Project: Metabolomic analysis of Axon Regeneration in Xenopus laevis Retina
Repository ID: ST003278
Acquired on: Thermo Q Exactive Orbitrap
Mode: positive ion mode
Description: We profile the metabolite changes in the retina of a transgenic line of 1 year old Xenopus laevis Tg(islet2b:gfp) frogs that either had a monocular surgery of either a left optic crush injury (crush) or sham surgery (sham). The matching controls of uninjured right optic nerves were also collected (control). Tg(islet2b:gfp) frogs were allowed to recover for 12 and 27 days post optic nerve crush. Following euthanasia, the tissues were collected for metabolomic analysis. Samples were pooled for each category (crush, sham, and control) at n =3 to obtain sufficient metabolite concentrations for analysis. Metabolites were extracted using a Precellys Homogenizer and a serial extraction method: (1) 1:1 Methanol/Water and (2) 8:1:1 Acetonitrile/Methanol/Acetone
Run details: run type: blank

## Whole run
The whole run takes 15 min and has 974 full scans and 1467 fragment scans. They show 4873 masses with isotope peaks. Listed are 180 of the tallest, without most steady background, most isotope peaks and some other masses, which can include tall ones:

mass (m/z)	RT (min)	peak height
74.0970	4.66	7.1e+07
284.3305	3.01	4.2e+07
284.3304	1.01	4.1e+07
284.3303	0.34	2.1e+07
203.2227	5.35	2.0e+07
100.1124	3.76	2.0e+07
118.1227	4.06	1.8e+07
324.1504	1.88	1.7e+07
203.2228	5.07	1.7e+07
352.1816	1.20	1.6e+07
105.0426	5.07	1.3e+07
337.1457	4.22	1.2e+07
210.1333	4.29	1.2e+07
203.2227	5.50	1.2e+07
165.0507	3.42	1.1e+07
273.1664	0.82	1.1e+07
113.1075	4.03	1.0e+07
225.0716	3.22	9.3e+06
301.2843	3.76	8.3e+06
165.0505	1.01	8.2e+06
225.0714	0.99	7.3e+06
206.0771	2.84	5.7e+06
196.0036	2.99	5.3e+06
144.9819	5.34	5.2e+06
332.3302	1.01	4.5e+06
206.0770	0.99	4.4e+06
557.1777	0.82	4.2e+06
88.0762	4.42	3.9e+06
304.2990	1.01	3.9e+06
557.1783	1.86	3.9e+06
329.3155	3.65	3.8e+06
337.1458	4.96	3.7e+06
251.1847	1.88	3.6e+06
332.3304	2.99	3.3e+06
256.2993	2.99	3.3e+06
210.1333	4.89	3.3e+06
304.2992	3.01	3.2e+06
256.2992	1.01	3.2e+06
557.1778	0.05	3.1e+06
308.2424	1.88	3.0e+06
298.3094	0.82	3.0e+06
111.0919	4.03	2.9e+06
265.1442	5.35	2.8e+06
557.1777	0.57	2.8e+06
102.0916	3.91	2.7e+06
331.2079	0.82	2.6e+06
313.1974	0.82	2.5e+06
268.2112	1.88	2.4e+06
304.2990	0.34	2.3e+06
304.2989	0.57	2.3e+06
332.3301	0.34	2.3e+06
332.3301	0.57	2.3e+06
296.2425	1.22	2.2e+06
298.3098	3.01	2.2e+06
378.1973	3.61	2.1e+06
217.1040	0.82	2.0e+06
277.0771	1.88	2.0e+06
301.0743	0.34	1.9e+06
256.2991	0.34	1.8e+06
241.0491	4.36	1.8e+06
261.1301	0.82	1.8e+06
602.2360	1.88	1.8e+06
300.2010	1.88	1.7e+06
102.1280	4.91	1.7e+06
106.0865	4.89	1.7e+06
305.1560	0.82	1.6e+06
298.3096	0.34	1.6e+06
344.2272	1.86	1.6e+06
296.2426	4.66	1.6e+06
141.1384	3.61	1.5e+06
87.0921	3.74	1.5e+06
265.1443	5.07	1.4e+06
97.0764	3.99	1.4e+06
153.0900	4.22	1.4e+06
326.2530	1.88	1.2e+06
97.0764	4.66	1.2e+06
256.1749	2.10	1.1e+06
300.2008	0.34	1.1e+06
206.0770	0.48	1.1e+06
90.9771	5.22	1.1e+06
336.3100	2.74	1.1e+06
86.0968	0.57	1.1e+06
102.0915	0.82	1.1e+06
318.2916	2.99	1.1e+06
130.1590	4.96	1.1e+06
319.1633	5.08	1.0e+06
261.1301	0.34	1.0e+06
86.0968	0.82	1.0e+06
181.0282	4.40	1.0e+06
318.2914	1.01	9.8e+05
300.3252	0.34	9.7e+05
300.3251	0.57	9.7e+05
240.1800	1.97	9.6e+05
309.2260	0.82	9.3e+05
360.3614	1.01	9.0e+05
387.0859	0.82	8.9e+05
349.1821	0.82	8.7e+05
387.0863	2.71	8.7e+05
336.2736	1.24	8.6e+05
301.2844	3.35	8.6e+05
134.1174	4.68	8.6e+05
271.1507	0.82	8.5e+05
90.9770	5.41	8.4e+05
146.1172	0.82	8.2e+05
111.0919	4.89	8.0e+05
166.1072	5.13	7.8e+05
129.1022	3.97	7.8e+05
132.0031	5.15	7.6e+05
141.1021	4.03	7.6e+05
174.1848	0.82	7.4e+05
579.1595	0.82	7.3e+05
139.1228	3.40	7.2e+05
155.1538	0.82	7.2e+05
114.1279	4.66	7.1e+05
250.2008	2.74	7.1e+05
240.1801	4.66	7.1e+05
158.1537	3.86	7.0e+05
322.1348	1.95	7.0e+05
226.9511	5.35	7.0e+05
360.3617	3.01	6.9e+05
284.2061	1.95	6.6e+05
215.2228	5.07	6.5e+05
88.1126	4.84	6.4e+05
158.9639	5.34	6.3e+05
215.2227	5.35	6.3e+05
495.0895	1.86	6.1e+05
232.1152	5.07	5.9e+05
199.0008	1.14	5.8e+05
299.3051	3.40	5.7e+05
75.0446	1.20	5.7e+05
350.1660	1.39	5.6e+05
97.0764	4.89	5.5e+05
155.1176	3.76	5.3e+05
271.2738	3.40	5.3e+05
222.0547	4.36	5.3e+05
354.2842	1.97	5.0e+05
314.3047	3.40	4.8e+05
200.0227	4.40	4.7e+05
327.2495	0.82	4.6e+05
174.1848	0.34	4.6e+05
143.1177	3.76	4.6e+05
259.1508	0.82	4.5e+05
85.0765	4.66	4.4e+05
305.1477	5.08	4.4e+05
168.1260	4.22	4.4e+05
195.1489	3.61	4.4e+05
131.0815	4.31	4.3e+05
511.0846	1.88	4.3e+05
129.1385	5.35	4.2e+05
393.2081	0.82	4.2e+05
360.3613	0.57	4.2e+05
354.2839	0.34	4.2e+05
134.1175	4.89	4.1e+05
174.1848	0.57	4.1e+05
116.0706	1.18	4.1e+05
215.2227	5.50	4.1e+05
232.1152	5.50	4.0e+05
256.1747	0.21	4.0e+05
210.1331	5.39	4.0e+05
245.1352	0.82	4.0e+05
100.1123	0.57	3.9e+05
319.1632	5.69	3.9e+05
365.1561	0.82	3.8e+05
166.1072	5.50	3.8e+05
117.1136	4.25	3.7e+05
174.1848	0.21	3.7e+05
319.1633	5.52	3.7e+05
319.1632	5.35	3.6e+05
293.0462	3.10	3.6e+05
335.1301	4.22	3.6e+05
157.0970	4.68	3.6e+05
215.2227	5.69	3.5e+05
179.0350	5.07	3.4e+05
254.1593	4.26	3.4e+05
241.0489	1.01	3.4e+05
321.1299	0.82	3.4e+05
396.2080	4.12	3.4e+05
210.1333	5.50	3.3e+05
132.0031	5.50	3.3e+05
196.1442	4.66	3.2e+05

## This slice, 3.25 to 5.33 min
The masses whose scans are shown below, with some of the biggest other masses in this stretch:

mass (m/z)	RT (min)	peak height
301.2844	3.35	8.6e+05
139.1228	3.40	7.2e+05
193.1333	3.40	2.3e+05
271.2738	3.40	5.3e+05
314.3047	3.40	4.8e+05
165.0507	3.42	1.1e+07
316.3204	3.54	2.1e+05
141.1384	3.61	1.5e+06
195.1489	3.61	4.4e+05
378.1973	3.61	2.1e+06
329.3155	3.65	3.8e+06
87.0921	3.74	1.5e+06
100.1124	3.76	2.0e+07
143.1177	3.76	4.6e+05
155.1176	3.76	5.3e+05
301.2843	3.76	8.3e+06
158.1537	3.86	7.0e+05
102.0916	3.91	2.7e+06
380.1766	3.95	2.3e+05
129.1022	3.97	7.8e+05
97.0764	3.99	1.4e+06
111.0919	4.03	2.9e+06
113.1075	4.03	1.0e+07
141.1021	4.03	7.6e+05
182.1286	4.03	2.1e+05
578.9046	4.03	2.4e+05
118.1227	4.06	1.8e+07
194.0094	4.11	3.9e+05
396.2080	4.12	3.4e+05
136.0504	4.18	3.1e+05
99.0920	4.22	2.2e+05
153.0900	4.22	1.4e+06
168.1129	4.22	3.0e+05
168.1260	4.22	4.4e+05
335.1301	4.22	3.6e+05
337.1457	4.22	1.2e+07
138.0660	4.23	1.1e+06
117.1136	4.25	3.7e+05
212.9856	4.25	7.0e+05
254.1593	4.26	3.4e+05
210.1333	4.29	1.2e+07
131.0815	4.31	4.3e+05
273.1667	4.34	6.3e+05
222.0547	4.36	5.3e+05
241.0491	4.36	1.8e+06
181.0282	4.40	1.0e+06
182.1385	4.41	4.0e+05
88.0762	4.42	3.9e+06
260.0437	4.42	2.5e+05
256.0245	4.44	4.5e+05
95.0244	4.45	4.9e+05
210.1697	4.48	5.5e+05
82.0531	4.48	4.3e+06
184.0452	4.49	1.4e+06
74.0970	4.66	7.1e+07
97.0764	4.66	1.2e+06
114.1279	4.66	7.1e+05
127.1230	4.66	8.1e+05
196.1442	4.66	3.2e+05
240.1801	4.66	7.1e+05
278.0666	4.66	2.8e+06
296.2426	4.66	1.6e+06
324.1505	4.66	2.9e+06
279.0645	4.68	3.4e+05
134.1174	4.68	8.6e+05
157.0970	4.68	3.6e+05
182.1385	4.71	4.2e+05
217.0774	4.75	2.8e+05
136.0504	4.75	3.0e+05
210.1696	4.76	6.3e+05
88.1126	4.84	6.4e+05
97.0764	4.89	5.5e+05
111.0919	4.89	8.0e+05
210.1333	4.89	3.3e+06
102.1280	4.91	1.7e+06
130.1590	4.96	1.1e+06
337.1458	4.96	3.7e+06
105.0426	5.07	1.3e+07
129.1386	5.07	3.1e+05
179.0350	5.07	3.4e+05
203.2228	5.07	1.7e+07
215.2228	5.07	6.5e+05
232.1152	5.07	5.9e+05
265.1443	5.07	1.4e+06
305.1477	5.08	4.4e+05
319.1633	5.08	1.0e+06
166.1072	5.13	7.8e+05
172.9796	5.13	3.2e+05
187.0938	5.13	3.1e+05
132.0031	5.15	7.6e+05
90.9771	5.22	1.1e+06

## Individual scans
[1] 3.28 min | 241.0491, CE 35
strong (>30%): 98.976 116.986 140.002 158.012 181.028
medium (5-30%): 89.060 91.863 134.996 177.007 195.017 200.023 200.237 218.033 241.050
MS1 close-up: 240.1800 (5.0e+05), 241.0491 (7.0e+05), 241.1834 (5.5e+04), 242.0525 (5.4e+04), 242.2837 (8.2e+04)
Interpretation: Probably not a sample metabolite as such: calcium adduct ion, CaC8H13N2O4+. (p = 0.88)

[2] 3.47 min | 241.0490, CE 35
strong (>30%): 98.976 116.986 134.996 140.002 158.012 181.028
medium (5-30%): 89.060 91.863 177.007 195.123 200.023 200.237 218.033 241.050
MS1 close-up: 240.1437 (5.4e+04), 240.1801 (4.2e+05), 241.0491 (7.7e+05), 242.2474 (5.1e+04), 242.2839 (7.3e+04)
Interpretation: Probably not a sample metabolite as such: calcium adduct ion, CaC8H13N2O4+. (p = 0.88)

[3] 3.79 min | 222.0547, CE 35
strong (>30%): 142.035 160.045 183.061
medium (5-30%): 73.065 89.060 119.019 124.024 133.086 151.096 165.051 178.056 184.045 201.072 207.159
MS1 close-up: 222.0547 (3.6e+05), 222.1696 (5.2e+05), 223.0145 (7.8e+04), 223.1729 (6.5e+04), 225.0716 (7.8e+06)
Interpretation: Small ions: 89.060 C4H9O2+, 73.065 C4H9O+. Commonly read as 89.060 (polyethylene glycol unit), though other structures fit. No formula scored well. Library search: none. The spectrum may be mixed.

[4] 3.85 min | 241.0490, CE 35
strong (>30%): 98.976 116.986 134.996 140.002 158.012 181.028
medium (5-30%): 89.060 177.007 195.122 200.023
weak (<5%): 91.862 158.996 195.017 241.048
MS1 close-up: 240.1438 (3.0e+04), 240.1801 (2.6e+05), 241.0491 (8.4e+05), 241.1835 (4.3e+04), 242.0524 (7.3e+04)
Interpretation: Probably not a sample metabolite as such: calcium adduct ion, CaC8H13N2O4+. (p = 0.88)

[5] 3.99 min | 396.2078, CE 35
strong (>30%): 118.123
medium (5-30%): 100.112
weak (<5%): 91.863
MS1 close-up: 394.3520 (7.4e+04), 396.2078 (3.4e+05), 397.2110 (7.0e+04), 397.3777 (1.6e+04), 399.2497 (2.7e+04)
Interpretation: Small ions: 118.123 C6H16NO+, 100.112 C6H14N+. Formula candidates: C24H31NO2P+ 0.17. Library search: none.

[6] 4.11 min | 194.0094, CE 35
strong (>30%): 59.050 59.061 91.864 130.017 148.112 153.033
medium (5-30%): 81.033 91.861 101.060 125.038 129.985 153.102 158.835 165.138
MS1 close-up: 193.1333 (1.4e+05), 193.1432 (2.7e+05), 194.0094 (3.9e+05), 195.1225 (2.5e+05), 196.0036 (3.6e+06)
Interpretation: No formula scored well. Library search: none.

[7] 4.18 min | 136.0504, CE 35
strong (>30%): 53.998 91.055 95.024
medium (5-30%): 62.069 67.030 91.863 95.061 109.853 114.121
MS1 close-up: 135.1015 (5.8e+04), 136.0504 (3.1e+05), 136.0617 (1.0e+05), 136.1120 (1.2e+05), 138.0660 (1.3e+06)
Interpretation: The ion is C6H6N3O+. (p = 0.97).
Assigned peaks:
- 95.024 C4H3N2O+
- 67.030 C3H3N2+
- 53.998 C2NO+

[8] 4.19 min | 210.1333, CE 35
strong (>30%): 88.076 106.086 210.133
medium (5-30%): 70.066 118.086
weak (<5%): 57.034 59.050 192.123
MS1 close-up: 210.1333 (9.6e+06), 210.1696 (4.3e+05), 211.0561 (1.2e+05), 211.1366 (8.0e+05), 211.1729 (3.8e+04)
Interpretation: The ion is C8H20NO5+. (p = 1.00).
Assigned peaks:
- 210.133 precursor
- 192.123 C8H18NO4+
- 118.086 C5H12NO2+
- 106.086 C4H12NO2+
- 88.076 C4H10NO+
- 70.066 C4H8N+
- 59.050 C3H7O+
- 57.034 C3H5O+

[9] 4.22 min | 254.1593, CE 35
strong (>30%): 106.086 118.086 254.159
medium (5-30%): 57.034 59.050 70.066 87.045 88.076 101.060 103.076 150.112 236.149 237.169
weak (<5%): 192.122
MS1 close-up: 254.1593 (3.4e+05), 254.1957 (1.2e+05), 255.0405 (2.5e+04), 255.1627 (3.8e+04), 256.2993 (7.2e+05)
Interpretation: C10H24NO6+; most likely C10H23NO6 as [M+H]+. No structure assigned. (p = 0.91).
Assigned peaks:
- 254.159 precursor
- 236.149 C10H22NO5+
- 192.122 C8H18NO4+
- 150.112 C6H16NO3+
- 118.086 C5H12NO2+
- 106.086 C4H12NO2+
- 103.076 C5H11O2+
- 101.060 C5H9O2+
- 88.076 C4H10NO+
- 87.045 C4H7O2+
- 70.066 C4H8N+
- 59.050 C3H7O+
- 57.034 C3H5O+

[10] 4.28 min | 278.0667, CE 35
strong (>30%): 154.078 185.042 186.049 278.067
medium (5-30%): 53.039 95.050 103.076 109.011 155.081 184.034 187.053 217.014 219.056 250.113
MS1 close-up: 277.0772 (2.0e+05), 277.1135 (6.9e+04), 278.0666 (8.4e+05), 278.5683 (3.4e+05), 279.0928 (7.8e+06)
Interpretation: Small ions: 95.050 C6H7O+, 53.039 C4H5+. No formula scored well. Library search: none.

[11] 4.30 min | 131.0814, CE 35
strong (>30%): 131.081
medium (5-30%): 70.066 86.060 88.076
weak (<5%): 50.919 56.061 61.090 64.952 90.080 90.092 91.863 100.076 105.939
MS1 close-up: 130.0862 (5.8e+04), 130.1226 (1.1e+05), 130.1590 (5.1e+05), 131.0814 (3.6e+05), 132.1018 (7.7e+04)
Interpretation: Ion formula probably C5H11N2O2+. (p = 0.81).
Assigned peaks:
- 131.081 precursor
- 88.076 C4H10NO+
- 86.060 C4H8NO+
- 70.066 C4H8N+

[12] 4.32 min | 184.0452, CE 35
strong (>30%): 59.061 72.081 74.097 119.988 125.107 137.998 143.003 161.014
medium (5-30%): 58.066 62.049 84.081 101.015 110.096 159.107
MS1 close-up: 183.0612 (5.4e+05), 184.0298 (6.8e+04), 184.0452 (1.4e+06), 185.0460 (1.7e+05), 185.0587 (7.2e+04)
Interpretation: Small ions: 58.066 C3H8N+. No formula scored well. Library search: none.

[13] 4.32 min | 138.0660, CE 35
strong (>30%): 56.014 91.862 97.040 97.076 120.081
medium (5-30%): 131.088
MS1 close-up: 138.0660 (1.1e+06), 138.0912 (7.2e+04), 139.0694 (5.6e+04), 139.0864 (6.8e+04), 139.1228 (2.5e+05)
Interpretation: Ion formula probably C6H8N3O+. This spectrum alone may not be enough to confirm it.

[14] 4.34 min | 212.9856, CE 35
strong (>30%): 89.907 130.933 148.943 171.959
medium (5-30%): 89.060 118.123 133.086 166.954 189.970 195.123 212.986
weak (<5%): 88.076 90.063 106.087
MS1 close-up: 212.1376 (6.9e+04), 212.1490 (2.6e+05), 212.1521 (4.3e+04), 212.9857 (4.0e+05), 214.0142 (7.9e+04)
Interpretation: Reads as inorganic or metal-containing ion. (p = 0.80)

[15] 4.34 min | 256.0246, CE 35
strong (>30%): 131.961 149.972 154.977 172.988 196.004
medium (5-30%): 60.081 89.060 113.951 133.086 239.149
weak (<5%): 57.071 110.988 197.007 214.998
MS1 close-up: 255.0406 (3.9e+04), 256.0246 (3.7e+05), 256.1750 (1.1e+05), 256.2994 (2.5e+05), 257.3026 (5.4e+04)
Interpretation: Losses from the precursor: C2H4O2 to 196.004. Formula candidates: C8H11NNaO5S+ 0.09. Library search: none. The spectrum may be mixed.

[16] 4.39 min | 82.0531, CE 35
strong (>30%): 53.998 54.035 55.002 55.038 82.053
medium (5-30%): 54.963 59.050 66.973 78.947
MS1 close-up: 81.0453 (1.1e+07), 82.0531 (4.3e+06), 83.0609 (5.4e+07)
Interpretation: Small ions: 54.035 C3H4N+. No formula scored well. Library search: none.

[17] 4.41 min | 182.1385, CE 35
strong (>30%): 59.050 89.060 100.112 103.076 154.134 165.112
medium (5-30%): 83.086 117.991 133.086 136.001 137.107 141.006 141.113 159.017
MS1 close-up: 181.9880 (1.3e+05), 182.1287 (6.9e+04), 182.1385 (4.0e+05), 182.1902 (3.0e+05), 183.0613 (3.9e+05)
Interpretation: Ion formula probably C7H20NO4+. This spectrum alone may not be enough to confirm it. (p = 0.81) The spectrum may be mixed.
Assigned peaks:
- 165.112 C7H17O4+
- 133.086 C6H13O3+
- 103.076 C5H11O2+
- 89.060 C4H9O2+
- 83.086 C6H11+
- 59.050 C3H7O+

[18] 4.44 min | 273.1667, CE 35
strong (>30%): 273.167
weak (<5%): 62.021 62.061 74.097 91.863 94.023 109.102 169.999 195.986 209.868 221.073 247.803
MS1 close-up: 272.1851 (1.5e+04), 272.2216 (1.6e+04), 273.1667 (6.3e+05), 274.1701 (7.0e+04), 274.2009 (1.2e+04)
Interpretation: The ion is C12H26NaO5+. This ion alone may not settle the call.

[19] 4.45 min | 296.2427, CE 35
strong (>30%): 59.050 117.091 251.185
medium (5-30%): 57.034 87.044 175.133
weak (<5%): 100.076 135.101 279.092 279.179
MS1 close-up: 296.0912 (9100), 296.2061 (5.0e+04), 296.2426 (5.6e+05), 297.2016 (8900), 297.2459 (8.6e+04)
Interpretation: Ion formula probably C14H34NO5+. (p = 0.71).
Assigned peaks:
- 251.185 C12H27O5+
- 117.091 C6H13O2+
- 87.044 C4H7O2+
- 59.050 C3H7O+
- 57.034 C3H5O+
Structure candidates for C14H30O5 [M+NH4]+, most likely first:
- CCOCC(C)OCC(C)OCC(C)OCC(C)O: 27%
- 2-[2-[2-(2-ethoxypropoxy)propoxy]propoxy]propan-1-ol, CCOC(C)COC(C)COC(C)COC(C)CO: 8%
- CCOCCCOCCCOCCCOCCCO (in silico): 3%
- something else: 62%

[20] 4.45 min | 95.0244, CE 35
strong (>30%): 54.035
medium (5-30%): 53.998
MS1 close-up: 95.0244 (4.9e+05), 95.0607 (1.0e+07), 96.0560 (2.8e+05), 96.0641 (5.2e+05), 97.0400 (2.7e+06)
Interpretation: Ion formula probably C4H3N2O+. Possibly formed in the source. Some main peaks are unassigned, so the spectrum may be mixed. The spectrum may be mixed.

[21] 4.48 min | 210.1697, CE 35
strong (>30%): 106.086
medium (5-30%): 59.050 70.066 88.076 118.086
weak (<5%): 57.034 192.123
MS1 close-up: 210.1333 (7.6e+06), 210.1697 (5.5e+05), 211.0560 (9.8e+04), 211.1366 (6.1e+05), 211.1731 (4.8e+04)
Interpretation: Ion formula probably C9H24NO4+. (p = 0.89) The spectrum may be mixed.
Assigned peaks:
- 59.050 C3H7O+

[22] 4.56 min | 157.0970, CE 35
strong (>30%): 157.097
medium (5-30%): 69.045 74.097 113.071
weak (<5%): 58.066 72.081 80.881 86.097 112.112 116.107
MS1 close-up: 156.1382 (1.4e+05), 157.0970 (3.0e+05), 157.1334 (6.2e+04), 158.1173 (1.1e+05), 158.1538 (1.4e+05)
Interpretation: The ion is C7H13N2O2+. (p = 0.99).
Assigned peaks:
- 157.097 precursor
- 113.071 C5H9N2O+
- 86.097 C5H12N+
- 74.097 C4H12N+
- 72.081 C4H10N+
- 69.045 C3H5N2+
- 58.066 C3H8N+

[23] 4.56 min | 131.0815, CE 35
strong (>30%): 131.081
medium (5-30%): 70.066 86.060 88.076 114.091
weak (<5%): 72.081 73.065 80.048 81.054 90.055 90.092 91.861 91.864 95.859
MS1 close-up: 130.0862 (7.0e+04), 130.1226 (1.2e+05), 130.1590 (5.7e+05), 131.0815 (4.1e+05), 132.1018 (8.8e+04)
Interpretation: The ion is C5H11N2O2+. (p = 0.97).
Assigned peaks:
- 131.081 precursor
- 90.055 C3H8NO2+
- 88.076 C4H10NO+
- 86.060 C4H8NO+
- 73.065 C4H9O+
- 72.081 C4H10N+
- 70.066 C4H8N+

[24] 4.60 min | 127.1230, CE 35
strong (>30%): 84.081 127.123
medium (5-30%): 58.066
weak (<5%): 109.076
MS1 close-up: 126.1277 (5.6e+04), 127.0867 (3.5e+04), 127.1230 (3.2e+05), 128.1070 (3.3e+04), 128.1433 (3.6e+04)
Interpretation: The ion is C7H15N2+. (p = 0.99).
Assigned peaks:
- 127.123 precursor
- 84.081 C5H10N+
- 58.066 C3H8N+

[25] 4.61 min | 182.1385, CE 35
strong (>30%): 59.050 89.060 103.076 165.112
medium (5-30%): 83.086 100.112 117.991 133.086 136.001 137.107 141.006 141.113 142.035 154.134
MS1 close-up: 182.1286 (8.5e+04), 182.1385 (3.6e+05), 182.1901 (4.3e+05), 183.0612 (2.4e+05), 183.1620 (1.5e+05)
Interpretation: The ion is C7H20NO4+. (p = 1.00).
Assigned peaks:
- 165.112 C7H17O4+
- 133.086 C6H13O3+
- 103.076 C5H11O2+
- 89.060 C4H9O2+
- 83.086 C6H11+
- 59.050 C3H7O+

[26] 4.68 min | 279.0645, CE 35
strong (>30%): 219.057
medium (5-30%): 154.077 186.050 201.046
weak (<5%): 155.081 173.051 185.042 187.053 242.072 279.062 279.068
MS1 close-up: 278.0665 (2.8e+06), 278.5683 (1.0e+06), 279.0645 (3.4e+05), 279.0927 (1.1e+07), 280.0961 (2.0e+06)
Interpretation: Reads as multiply charged ion. This ion alone may not settle the call. (p = 0.90) The spectrum may be mixed.

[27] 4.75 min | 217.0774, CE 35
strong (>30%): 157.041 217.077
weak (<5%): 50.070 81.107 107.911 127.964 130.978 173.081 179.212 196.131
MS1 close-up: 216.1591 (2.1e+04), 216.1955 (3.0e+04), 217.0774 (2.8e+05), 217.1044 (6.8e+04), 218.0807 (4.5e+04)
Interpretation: Ion formula probably C13H14OP+. This scan alone may not settle the call.

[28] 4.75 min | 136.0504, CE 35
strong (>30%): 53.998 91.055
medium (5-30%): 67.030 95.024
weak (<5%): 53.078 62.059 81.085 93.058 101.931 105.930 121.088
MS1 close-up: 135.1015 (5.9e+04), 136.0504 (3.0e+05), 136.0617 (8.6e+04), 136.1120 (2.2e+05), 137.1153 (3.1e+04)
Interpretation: Ion formula probably C6H6N3O+. This spectrum alone may not be enough to confirm it. The spectrum may be mixed.

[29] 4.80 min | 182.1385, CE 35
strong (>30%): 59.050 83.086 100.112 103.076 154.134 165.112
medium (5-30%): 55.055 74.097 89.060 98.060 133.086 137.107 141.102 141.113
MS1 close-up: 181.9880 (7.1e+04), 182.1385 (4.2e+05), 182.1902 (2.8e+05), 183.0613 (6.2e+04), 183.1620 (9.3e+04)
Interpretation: The ion is C7H20NO4+. (p = 1.00). Likely class: Organooxygen compounds.
Assigned peaks:
- 165.112 C7H17O4+
- 133.086 C6H13O3+
- 103.076 C5H11O2+
- 89.060 C4H9O2+
- 83.086 C6H11+
- 59.050 C3H7O+
- 55.055 C4H7+

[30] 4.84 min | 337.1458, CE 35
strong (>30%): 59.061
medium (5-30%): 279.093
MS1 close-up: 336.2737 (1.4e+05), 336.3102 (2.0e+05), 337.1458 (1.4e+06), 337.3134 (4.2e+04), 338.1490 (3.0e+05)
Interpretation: Small ions: 59.061 C2H7N2+. Formula candidates: C21H22ClN2+ 0.24. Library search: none.

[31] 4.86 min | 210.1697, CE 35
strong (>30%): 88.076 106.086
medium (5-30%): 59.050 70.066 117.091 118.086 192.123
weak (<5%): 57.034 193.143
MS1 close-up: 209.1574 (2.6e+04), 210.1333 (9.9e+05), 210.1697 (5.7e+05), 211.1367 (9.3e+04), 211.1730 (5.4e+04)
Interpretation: Ion formula probably C9H24NO4+. (p = 0.89) Likely class: Organooxygen compounds. The spectrum may be mixed.
Assigned peaks:
- 117.091 C6H13O2+
- 59.050 C3H7O+
- 57.034 C3H5O+

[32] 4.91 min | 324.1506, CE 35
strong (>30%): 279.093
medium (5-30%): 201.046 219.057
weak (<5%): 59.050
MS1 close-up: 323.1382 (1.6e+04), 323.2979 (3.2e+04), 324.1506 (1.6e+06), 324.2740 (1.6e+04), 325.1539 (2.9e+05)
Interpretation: Ion formula probably C20H23NOP+. (p = 0.59).
Assigned peaks:
- 279.093 C18H16OP+
- 201.046 C12H10OP+

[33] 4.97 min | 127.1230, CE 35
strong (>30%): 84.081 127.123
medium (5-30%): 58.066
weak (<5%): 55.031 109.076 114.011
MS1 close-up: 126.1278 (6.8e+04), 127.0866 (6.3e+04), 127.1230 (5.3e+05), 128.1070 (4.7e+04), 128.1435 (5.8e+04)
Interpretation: C7H15N2+; most likely C7H14N2 as [M+H]+. No structure assigned. (p = 0.71).
Assigned peaks:
- 127.123 precursor
- 84.081 C5H10N+
- 58.066 C3H8N+

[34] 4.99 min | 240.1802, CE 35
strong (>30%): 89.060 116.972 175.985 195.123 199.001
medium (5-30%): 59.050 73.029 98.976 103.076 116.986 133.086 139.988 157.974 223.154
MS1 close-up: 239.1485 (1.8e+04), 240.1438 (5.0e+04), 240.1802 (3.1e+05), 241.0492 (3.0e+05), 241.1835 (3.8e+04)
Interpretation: C10H26NO5+; most likely C10H22O5 as [M+NH4]+. No structure assigned. Some main peaks are unassigned, so the spectrum may be mixed.

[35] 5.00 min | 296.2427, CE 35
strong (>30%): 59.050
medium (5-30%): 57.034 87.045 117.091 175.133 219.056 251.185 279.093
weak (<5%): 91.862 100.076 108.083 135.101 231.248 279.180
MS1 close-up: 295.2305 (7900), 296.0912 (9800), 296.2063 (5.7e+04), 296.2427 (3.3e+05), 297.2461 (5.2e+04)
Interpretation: Ion formula probably C14H34NO5+. (p = 0.71).
Assigned peaks:
- 251.185 C12H27O5+
- 117.091 C6H13O2+
- 87.045 C4H7O2+
- 59.050 C3H7O+
- 57.034 C3H5O+
Structure candidates for C14H30O5 [M+NH4]+, most likely first:
- CCOCC(C)OCC(C)OCC(C)OCC(C)O: 27%
- 2-[2-[2-(2-ethoxypropoxy)propoxy]propoxy]propan-1-ol, CCOC(C)COC(C)COC(C)COC(C)CO: 8%
- CCOCCCOCCCOCCCOCCCO (in silico): 3%
- something else: 62%

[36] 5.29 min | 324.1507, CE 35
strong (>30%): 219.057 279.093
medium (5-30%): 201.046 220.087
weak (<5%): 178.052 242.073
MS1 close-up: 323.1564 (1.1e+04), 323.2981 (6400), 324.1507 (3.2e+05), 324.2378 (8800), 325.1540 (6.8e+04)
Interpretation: Ion formula probably C20H23NOP+. (p = 0.59).
Assigned peaks:
- 279.093 C18H16OP+
- 201.046 C12H10OP+

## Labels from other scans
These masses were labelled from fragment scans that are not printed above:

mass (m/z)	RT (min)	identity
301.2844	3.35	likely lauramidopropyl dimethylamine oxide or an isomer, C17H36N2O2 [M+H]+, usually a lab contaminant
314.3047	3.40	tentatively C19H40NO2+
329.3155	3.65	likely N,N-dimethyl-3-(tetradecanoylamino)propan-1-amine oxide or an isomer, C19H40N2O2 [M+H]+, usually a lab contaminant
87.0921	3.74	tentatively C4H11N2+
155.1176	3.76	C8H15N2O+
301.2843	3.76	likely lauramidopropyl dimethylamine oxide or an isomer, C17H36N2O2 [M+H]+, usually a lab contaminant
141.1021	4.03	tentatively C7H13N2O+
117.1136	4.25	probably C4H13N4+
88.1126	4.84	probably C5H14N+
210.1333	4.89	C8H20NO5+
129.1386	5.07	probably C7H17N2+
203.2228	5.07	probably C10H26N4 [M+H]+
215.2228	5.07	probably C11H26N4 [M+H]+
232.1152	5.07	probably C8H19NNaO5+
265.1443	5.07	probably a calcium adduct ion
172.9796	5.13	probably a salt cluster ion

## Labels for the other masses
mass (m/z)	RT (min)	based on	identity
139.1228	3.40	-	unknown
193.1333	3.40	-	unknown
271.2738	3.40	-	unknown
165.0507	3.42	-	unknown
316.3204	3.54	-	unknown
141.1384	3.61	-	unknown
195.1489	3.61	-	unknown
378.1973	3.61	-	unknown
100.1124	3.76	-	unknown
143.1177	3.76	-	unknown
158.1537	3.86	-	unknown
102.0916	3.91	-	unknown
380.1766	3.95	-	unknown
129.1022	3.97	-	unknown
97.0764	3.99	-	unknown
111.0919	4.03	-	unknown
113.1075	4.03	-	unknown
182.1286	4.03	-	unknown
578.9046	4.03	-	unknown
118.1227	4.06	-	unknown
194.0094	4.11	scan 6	unknown
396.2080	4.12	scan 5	unknown
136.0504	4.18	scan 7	C6H6N3O+
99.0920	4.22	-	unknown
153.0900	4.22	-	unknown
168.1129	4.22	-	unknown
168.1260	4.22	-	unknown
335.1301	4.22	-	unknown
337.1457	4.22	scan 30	unknown
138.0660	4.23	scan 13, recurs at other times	tentatively C6H8N3O+ (perhaps background, or a peak's tail)
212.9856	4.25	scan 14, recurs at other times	probably an inorganic or metal-containing ion (perhaps background, or a peak's tail)
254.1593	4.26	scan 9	probably C10H23NO6 [M+H]+
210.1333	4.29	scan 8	C8H20NO5+
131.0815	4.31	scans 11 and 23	tentatively C5H11N2O2+
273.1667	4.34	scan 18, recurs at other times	probably C12H26NaO5+ (perhaps background, or a peak's tail)
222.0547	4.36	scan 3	unknown
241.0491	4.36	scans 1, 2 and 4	probably a calcium adduct ion
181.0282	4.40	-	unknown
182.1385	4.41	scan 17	tentatively C7H20NO4+ (the spectrum may be mixed)
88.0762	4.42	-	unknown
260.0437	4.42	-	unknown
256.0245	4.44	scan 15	unknown
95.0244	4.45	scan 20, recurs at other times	tentatively C4H3N2O+ (the spectrum may be mixed) (perhaps background, or a peak's tail)
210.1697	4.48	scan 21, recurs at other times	tentatively C9H24NO4+ (the spectrum may be mixed) (perhaps background, or a peak's tail)
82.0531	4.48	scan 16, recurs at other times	unknown (perhaps background, or a peak's tail)
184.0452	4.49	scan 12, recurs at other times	unknown (perhaps background, or a peak's tail)
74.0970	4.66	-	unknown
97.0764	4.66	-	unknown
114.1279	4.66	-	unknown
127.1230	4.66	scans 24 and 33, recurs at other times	probably C7H14N2 [M+H]+ (perhaps background, or a peak's tail)
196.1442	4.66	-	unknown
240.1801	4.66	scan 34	probably C10H22O5 [M+NH4]+ (the spectrum may be mixed)
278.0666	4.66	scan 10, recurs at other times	unknown (perhaps background, or a peak's tail)
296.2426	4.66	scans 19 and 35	tentatively C14H34NO5+
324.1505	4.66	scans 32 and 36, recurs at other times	tentatively C20H23NOP+ (perhaps background, or a peak's tail)
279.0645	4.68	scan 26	probably a multiply charged ion
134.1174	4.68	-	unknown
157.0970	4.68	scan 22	C7H13N2O2+
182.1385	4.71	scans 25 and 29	C7H20NO4+
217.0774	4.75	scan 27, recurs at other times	tentatively C13H14OP+ (perhaps background, or a peak's tail)
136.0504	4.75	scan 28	tentatively C6H6N3O+ (the spectrum may be mixed)
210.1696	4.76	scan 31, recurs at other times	tentatively C9H24NO4+ (the spectrum may be mixed) (perhaps background, or a peak's tail)
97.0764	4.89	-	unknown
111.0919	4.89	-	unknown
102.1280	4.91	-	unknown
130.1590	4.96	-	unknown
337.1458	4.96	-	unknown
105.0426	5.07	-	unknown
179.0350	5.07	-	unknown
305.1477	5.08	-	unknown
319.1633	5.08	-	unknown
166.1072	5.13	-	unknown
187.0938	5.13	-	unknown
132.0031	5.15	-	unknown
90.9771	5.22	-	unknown